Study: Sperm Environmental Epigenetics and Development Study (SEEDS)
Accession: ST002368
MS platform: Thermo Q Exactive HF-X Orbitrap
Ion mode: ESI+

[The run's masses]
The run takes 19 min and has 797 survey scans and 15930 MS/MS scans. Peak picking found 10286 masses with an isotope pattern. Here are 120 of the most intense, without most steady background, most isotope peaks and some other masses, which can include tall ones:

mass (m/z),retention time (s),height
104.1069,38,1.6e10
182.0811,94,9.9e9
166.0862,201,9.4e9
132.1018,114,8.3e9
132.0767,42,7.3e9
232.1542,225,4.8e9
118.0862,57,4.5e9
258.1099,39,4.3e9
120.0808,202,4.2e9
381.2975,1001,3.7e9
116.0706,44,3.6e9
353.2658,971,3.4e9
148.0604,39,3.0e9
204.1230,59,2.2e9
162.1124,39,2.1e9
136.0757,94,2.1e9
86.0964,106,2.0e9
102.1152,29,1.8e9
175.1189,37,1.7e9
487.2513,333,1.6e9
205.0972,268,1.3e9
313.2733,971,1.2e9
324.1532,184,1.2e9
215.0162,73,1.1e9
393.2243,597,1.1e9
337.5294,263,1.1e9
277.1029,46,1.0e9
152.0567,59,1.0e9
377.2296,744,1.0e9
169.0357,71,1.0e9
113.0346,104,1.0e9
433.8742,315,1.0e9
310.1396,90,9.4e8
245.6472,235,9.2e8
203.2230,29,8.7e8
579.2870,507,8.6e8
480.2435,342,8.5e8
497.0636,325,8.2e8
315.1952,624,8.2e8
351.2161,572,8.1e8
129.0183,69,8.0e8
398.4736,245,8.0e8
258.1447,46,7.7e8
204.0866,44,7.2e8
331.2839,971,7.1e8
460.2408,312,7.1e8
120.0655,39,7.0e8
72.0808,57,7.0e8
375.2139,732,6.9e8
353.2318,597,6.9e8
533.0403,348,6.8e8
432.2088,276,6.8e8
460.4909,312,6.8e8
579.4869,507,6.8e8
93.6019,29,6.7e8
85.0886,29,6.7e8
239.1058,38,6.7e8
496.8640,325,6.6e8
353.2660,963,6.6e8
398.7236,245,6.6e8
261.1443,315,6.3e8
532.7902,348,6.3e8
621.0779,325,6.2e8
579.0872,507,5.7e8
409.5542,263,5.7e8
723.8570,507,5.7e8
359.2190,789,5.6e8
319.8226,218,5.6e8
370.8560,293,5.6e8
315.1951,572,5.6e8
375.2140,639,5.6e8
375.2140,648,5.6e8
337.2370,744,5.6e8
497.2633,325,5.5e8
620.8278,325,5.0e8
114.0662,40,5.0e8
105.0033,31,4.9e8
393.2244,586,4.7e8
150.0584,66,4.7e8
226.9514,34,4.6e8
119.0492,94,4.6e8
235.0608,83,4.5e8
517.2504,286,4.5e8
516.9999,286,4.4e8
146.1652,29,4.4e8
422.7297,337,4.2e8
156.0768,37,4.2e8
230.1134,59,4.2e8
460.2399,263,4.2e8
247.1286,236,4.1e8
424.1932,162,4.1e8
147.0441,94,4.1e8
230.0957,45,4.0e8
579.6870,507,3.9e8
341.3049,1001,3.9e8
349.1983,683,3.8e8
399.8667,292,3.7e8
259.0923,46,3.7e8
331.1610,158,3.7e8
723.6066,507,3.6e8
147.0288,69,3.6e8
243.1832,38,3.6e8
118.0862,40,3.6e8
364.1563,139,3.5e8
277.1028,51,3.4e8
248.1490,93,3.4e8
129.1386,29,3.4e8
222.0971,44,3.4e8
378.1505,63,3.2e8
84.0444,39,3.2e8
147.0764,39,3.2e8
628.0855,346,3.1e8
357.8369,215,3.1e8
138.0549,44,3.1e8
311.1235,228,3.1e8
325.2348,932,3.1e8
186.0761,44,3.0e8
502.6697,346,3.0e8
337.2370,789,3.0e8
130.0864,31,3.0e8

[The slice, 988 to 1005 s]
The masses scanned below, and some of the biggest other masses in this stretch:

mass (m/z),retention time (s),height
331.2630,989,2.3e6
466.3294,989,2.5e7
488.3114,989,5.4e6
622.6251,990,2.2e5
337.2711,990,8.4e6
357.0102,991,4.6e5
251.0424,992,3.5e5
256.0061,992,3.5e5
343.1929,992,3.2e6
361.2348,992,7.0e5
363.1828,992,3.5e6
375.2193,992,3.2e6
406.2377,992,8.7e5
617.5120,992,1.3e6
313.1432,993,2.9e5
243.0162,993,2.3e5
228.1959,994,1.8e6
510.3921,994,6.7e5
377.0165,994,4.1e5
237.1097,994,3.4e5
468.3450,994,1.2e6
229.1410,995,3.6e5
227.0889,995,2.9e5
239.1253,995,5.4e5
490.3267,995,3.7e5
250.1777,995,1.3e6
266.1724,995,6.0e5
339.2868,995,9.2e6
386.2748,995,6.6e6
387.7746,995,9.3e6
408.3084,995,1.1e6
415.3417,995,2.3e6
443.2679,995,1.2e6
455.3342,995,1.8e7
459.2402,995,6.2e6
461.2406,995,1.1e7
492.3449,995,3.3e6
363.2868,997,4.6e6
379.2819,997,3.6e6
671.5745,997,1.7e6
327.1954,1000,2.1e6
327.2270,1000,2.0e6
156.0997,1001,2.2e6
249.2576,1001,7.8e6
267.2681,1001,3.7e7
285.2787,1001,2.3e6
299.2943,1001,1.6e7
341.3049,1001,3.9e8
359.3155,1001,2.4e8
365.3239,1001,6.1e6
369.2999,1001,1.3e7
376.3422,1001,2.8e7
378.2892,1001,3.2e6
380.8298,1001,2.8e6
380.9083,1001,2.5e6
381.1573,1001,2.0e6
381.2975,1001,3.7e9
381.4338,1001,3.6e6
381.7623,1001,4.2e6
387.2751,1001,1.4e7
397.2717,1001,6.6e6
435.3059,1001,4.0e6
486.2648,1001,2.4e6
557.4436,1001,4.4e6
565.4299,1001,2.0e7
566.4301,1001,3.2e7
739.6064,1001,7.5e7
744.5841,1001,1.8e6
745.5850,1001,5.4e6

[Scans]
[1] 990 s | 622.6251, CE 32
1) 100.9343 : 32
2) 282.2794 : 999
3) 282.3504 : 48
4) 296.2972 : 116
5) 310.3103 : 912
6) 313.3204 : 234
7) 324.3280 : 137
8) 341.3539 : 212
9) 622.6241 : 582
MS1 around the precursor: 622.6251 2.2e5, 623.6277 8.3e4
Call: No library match. Tentative formulas, best first: C39H80N3O2+ 0.47.

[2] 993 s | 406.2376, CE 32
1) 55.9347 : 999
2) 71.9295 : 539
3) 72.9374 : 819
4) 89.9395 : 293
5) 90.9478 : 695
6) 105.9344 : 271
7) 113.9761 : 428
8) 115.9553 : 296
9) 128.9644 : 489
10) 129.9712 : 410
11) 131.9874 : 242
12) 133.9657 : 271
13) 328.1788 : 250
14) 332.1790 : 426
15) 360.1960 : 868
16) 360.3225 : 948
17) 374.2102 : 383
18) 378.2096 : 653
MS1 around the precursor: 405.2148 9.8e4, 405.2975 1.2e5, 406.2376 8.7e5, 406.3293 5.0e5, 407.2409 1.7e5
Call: Likely iron adduct ion: FeC18H39N4ONa+.

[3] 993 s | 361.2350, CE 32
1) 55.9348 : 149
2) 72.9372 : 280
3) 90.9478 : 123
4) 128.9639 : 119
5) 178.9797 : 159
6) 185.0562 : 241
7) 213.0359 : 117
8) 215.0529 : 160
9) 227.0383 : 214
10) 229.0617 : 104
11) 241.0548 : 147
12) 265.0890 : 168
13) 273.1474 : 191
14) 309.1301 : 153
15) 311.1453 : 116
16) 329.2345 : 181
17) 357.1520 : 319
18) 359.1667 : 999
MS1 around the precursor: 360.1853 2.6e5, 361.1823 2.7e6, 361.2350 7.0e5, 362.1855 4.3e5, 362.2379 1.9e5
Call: Tentative composition C20H34NaO4+. A better scan would help confirm this. The spectrum may be mixed.

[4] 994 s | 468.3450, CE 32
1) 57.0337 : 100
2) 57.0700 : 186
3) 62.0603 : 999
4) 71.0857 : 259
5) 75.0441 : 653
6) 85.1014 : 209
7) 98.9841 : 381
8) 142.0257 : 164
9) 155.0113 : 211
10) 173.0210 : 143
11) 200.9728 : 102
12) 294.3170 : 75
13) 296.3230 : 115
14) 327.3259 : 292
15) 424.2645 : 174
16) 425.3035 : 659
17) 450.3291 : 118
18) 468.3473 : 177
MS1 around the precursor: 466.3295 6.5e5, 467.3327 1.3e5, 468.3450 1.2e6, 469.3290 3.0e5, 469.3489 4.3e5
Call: A weak lead: LPE O-18:0, C23H50NO6P, [M+H]+.
Fragment ions:
  57.0337: C3H5O+
  57.0700: C4H9+
  62.0603: C2H8NO+
  71.0857: C5H11+
  75.0441: C3H7O2+
  85.1014: C6H13+
  98.9841: H4O4P+
  142.0257: C2H9NO4P+
  155.0113: C3H8O5P+
  173.0210: C3H10O6P+
  327.3259: C21H43O2+
  425.3035: C21H46O6P+
  468.3473: C23H51NO6P+ (precursor)

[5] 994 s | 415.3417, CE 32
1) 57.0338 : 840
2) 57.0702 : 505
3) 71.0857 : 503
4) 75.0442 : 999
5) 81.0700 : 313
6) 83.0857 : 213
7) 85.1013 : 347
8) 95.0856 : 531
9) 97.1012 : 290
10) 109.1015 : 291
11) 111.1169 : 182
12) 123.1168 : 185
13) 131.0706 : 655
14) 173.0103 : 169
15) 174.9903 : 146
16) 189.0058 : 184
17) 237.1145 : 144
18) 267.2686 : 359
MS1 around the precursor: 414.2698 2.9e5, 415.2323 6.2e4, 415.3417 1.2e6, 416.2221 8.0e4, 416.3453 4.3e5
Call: Tentative composition C24H47O5+.
Fragment ions:
  57.0338: C3H5O+
  57.0702: C4H9+
  71.0857: C5H11+
  75.0442: C3H7O2+
  81.0700: C6H9+
  83.0857: C6H11+
  85.1013: C6H13+
  95.0856: C7H11+
  97.1012: C7H13+
  109.1015: C8H13+
  111.1169: C8H15+
  123.1168: C9H15+
  131.0706: C6H11O3+
  267.2686: C18H35O+

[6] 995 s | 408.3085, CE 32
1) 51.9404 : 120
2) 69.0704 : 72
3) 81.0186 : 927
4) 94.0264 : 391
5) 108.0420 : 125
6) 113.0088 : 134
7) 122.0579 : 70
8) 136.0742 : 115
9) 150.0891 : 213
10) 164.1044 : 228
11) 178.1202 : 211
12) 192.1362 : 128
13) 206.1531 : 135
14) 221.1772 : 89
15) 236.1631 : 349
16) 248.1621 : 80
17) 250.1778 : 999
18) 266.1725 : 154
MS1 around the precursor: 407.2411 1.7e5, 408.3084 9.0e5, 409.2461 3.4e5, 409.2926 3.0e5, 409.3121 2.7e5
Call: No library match. Formula: undetermined. Fragments with one fitting formula: 69.0704 C5H9+.

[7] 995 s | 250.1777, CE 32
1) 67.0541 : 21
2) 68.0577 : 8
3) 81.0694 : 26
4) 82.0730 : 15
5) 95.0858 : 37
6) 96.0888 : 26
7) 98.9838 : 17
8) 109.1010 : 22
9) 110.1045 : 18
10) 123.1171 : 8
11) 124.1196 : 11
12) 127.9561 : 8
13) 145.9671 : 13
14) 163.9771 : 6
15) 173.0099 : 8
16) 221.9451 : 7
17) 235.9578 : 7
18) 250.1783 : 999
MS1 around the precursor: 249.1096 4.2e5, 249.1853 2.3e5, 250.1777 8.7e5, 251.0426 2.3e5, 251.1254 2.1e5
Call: Composition C13H25NNaO2+; not identified further. This ion alone may not settle the call.

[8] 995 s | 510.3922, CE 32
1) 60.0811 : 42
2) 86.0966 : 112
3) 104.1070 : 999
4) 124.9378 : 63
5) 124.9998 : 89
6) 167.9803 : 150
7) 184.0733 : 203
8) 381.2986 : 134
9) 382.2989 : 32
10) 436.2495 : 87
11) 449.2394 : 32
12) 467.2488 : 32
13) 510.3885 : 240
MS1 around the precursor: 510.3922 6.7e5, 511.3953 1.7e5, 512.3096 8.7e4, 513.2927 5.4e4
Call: Ion C26H57NO6P+, likely [M+H]+ of C26H56NO6P; structure open. Class: Glycerophospholipids.
Fragment ions:
  60.0811: C3H10N+
  86.0966: C5H12N+
  104.1070: C5H14NO+
  124.9998: C2H6O4P+
  184.0733: C5H15NO4P+
  510.3885: C26H57NO6P+ (precursor)

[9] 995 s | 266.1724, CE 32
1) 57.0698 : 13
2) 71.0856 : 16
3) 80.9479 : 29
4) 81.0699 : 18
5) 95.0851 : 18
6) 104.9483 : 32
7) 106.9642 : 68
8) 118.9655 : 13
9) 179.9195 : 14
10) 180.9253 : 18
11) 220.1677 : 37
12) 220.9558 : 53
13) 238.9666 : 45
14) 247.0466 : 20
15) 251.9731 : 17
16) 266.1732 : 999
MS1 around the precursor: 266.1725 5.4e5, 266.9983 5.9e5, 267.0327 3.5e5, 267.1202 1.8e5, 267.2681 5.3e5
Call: Composition C13H25NNaO3+; not identified further. This ion alone may not settle the call.

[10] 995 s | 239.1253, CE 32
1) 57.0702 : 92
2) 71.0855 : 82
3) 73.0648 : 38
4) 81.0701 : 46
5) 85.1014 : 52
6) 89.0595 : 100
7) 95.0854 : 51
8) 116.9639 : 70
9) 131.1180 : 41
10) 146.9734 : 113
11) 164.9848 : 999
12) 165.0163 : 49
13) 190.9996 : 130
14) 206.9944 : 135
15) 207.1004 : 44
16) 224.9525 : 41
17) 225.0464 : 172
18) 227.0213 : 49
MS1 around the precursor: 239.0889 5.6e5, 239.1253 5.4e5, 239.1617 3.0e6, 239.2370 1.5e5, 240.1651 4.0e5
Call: Reads as metal adduct ion. A better scan would help confirm this. The spectrum may be mixed.

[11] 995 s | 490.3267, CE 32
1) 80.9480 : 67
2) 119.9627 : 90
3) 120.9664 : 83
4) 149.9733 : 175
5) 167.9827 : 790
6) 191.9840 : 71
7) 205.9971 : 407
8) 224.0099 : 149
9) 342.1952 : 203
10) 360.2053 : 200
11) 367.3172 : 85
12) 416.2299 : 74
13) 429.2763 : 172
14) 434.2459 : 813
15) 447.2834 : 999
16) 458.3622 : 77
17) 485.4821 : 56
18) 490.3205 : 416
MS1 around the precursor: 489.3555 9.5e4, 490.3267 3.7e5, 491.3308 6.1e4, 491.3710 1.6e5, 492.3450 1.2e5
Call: Probably LPE O-18:0, C23H50NO6P, as [M+Na]+.

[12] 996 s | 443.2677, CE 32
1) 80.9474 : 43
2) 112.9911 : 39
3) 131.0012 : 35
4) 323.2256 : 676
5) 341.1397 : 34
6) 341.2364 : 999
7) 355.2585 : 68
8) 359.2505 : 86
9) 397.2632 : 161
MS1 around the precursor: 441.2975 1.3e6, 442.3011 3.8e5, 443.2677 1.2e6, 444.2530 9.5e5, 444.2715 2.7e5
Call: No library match. Tentative formulas, best first: C21H39N4O4S+ 0.15. Neutral losses: CH2O2 to 397.2632.

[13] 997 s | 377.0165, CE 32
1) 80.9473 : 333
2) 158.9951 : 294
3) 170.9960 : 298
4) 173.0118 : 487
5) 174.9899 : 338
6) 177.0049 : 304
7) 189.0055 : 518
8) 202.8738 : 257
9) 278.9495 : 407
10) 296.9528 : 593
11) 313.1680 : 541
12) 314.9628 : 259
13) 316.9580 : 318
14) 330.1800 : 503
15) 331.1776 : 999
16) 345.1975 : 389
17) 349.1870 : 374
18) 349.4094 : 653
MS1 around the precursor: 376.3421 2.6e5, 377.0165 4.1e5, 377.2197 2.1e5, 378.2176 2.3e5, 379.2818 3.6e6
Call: Reads as inorganic or metal-containing ion. A better scan would help confirm this. The spectrum may be mixed.

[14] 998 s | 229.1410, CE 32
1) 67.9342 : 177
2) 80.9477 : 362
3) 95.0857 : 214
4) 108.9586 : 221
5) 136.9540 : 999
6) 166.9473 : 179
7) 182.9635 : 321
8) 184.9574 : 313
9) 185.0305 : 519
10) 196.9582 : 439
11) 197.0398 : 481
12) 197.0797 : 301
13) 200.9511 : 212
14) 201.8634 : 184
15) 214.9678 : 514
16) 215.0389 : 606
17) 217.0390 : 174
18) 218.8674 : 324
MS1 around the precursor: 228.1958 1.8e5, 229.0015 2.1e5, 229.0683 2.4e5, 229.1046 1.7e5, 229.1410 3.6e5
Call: Reads as inorganic or metal-containing ion. The spectrum may be mixed.

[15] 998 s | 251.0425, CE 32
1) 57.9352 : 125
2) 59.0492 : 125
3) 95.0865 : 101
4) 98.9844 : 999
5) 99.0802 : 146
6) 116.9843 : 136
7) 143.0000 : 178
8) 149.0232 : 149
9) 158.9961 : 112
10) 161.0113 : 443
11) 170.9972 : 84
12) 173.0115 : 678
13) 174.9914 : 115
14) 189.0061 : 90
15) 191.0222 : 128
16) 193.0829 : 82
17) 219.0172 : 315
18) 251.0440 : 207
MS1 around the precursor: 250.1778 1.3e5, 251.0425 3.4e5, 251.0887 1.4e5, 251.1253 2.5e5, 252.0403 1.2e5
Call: Reads as metal adduct ion. The spectrum may be mixed.

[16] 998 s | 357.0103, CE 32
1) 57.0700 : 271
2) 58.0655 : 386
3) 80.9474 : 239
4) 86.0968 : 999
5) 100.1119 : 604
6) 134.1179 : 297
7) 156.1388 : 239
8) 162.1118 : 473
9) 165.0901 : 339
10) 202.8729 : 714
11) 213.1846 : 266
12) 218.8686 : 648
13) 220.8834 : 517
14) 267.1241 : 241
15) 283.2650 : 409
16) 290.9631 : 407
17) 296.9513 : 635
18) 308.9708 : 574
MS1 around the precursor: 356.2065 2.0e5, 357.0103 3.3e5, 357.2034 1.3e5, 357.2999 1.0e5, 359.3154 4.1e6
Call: Reads as inorganic or metal-containing ion. A better scan would help confirm this. The spectrum may be mixed.

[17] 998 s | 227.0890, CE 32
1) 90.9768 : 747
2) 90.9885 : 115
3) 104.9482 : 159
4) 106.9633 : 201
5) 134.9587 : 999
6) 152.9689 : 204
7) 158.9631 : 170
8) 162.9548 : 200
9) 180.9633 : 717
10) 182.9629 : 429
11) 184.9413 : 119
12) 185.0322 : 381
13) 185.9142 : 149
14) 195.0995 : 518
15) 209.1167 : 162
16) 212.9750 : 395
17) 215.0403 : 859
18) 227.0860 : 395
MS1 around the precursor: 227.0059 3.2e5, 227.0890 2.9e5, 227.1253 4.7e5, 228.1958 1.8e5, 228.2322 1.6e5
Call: Reads as inorganic or metal-containing ion. The spectrum may be mixed.

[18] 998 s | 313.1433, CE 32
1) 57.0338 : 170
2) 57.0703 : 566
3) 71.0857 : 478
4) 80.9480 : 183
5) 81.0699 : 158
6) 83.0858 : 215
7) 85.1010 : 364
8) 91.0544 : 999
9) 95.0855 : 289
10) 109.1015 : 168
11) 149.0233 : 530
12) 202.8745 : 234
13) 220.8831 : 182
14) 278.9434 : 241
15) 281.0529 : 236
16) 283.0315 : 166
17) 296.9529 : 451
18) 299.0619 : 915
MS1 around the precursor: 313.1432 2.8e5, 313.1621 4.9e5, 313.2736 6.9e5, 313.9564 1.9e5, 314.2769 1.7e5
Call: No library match. Formula: undetermined. Fragments with one fitting formula: 109.1015 C8H13+, 95.0855 C7H11+, 91.0544 C7H7+, 85.1010 C6H13+, 83.0858 C6H11+, 81.0699 C6H9+, 71.0857 C5H11+, 57.0703 C4H9+, 57.0338 C3H5O+. The spectrum may be mixed.

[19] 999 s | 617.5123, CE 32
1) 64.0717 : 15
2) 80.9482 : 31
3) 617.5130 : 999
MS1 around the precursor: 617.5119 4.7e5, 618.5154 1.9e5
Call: Tentative composition C37H70NaO5+. A better scan would help confirm this.

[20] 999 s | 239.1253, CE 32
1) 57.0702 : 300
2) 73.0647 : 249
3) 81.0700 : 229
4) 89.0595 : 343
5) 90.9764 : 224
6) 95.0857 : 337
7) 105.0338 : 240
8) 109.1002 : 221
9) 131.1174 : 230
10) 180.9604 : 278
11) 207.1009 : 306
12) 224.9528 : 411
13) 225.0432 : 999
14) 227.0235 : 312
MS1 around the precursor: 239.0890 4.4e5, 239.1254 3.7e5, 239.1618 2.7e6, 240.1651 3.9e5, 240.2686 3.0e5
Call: Reads as metal adduct ion. A better scan would help confirm this. The spectrum may be mixed.

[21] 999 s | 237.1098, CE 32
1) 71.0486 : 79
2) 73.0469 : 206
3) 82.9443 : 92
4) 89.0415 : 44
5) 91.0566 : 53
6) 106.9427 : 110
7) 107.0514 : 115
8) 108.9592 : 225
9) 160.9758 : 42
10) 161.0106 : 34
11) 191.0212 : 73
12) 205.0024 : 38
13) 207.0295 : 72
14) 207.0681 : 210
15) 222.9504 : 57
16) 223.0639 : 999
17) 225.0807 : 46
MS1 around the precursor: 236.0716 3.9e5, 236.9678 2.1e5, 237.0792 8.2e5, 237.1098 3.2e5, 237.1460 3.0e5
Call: Reads as siloxane background ion. The spectrum may be mixed.

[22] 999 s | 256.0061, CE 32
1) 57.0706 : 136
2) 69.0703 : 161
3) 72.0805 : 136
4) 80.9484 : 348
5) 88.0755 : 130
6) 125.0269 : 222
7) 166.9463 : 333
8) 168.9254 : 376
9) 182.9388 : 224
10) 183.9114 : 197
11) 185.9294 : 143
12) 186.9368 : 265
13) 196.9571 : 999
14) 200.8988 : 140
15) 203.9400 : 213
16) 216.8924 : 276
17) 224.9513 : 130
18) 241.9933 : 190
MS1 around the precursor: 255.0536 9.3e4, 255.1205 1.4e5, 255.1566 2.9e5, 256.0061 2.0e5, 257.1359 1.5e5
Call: Reads as inorganic or metal-containing ion.

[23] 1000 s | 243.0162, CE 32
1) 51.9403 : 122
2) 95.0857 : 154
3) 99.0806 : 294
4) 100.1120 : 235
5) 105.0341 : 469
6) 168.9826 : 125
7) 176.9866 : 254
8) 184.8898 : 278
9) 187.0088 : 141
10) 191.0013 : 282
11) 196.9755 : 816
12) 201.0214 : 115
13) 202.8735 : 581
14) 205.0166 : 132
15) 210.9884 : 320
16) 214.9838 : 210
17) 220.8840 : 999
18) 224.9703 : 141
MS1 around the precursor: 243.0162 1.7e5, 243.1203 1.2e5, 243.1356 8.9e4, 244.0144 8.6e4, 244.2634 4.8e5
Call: Reads as inorganic or metal-containing ion. The spectrum may be mixed.

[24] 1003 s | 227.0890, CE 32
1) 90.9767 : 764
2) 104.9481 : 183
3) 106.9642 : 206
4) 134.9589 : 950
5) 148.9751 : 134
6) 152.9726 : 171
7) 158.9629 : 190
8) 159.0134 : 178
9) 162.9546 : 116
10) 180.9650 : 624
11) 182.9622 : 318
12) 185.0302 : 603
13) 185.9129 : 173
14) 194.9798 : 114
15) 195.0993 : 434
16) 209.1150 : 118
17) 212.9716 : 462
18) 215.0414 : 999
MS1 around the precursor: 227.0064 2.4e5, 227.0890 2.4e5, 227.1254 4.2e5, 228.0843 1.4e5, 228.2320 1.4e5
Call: Reads as inorganic or metal-containing ion. The spectrum may be mixed.

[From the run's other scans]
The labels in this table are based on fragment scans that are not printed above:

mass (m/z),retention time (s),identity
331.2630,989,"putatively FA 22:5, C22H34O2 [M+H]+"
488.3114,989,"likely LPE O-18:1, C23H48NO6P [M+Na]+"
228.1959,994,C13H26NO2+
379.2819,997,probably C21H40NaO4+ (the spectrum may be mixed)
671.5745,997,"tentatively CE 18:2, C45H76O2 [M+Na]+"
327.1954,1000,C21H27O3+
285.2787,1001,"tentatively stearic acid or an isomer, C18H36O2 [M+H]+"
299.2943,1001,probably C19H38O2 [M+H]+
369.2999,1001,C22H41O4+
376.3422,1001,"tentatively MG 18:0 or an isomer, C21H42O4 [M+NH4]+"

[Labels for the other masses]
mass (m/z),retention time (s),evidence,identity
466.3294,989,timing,probably [M+H]+ of the molecule that gives 488.3114 (likely LPE O-18:1)
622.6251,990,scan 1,unassigned
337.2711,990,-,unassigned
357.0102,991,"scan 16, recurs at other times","probably an inorganic or metal-containing ion (perhaps background, or a peak's tail)"
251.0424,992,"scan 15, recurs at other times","probably a metal adduct ion (perhaps background, or a peak's tail)"
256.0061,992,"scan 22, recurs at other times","probably an inorganic or metal-containing ion (perhaps background, or a peak's tail)"
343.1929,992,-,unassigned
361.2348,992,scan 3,tentatively C20H34NaO4+ (the spectrum may be mixed)
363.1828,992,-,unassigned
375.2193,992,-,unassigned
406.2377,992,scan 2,probably an iron adduct ion
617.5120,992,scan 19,tentatively C37H70NaO5+
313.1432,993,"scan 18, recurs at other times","unassigned (perhaps background, or a peak's tail)"
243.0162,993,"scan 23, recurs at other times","probably an inorganic or metal-containing ion (perhaps background, or a peak's tail)"
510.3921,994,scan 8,probably C26H56NO6P [M+H]+
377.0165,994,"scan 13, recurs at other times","probably an inorganic or metal-containing ion (perhaps background, or a peak's tail)"
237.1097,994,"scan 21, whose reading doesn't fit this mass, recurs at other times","unassigned (perhaps background, or a peak's tail)"
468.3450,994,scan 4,"tentatively LPE O-18:0, C23H50NO6P [M+H]+"
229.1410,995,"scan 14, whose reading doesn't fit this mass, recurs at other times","unassigned (perhaps background, or a peak's tail)"
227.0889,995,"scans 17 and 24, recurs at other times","probably an inorganic or metal-containing ion (perhaps background, or a peak's tail)"
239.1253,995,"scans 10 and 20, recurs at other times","probably a metal adduct ion (perhaps background, or a peak's tail)"
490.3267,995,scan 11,"likely LPE O-18:0, C23H50NO6P [M+Na]+"
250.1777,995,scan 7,probably C13H25NNaO2+
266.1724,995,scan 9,probably C13H25NNaO3+
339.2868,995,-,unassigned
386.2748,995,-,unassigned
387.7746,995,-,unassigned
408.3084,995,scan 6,unassigned
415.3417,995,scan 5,tentatively C24H47O5+
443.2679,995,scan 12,unassigned
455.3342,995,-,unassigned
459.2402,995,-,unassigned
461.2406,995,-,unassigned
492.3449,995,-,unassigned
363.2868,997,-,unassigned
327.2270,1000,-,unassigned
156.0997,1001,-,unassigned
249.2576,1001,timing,probably [M+H-2H2O]+ of the molecule that gives 285.2787 (tentatively stearic acid or an isomer)
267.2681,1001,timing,probably [M+H-H2O]+ of the molecule that gives 285.2787 (tentatively stearic acid or an isomer)
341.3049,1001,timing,probably [M+H-H2O]+ of the molecule that gives 376.3422 (tentatively MG 18:0 or an isomer)
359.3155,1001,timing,probably [M+H]+ of the molecule that gives 376.3422 (tentatively MG 18:0 or an isomer)
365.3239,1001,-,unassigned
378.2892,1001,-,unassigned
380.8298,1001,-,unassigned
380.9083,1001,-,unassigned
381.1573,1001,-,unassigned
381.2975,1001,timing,probably [M+Na]+ of the molecule that gives 376.3422 (tentatively MG 18:0 or an isomer)
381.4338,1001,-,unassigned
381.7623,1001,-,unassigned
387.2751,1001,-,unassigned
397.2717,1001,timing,probably [M+K]+ of the molecule that gives 376.3422 (tentatively MG 18:0 or an isomer)
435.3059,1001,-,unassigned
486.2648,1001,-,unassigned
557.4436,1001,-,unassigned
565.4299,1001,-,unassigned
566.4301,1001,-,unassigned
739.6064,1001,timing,probably [2M+Na]+ of the molecule that gives 376.3422 (tentatively MG 18:0 or an isomer)
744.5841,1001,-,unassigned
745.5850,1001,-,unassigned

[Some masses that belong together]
- At 989 s, 2 masses probably come from one molecule, likely LPE O-18:1 (C23H48NO6P): 488.3114 [M+Na]+ and 466.3294 [M+H]+.
- At 1001 s, 6 masses probably come from one molecule, tentatively MG 18:0 or an isomer (C21H42O4): 376.3422 [M+NH4]+, 359.3155 [M+H]+, 381.2975 [M+Na]+, 397.2717 [M+K]+, 341.3049 [M+H-H2O]+ and 739.6064 [2M+Na]+.
- At 1001 s, 3 masses probably come from one molecule, tentatively stearic acid or an isomer (C18H36O2): 285.2787 [M+H]+, 267.2681 [M+H-H2O]+ and 249.2576 [M+H-2H2O]+.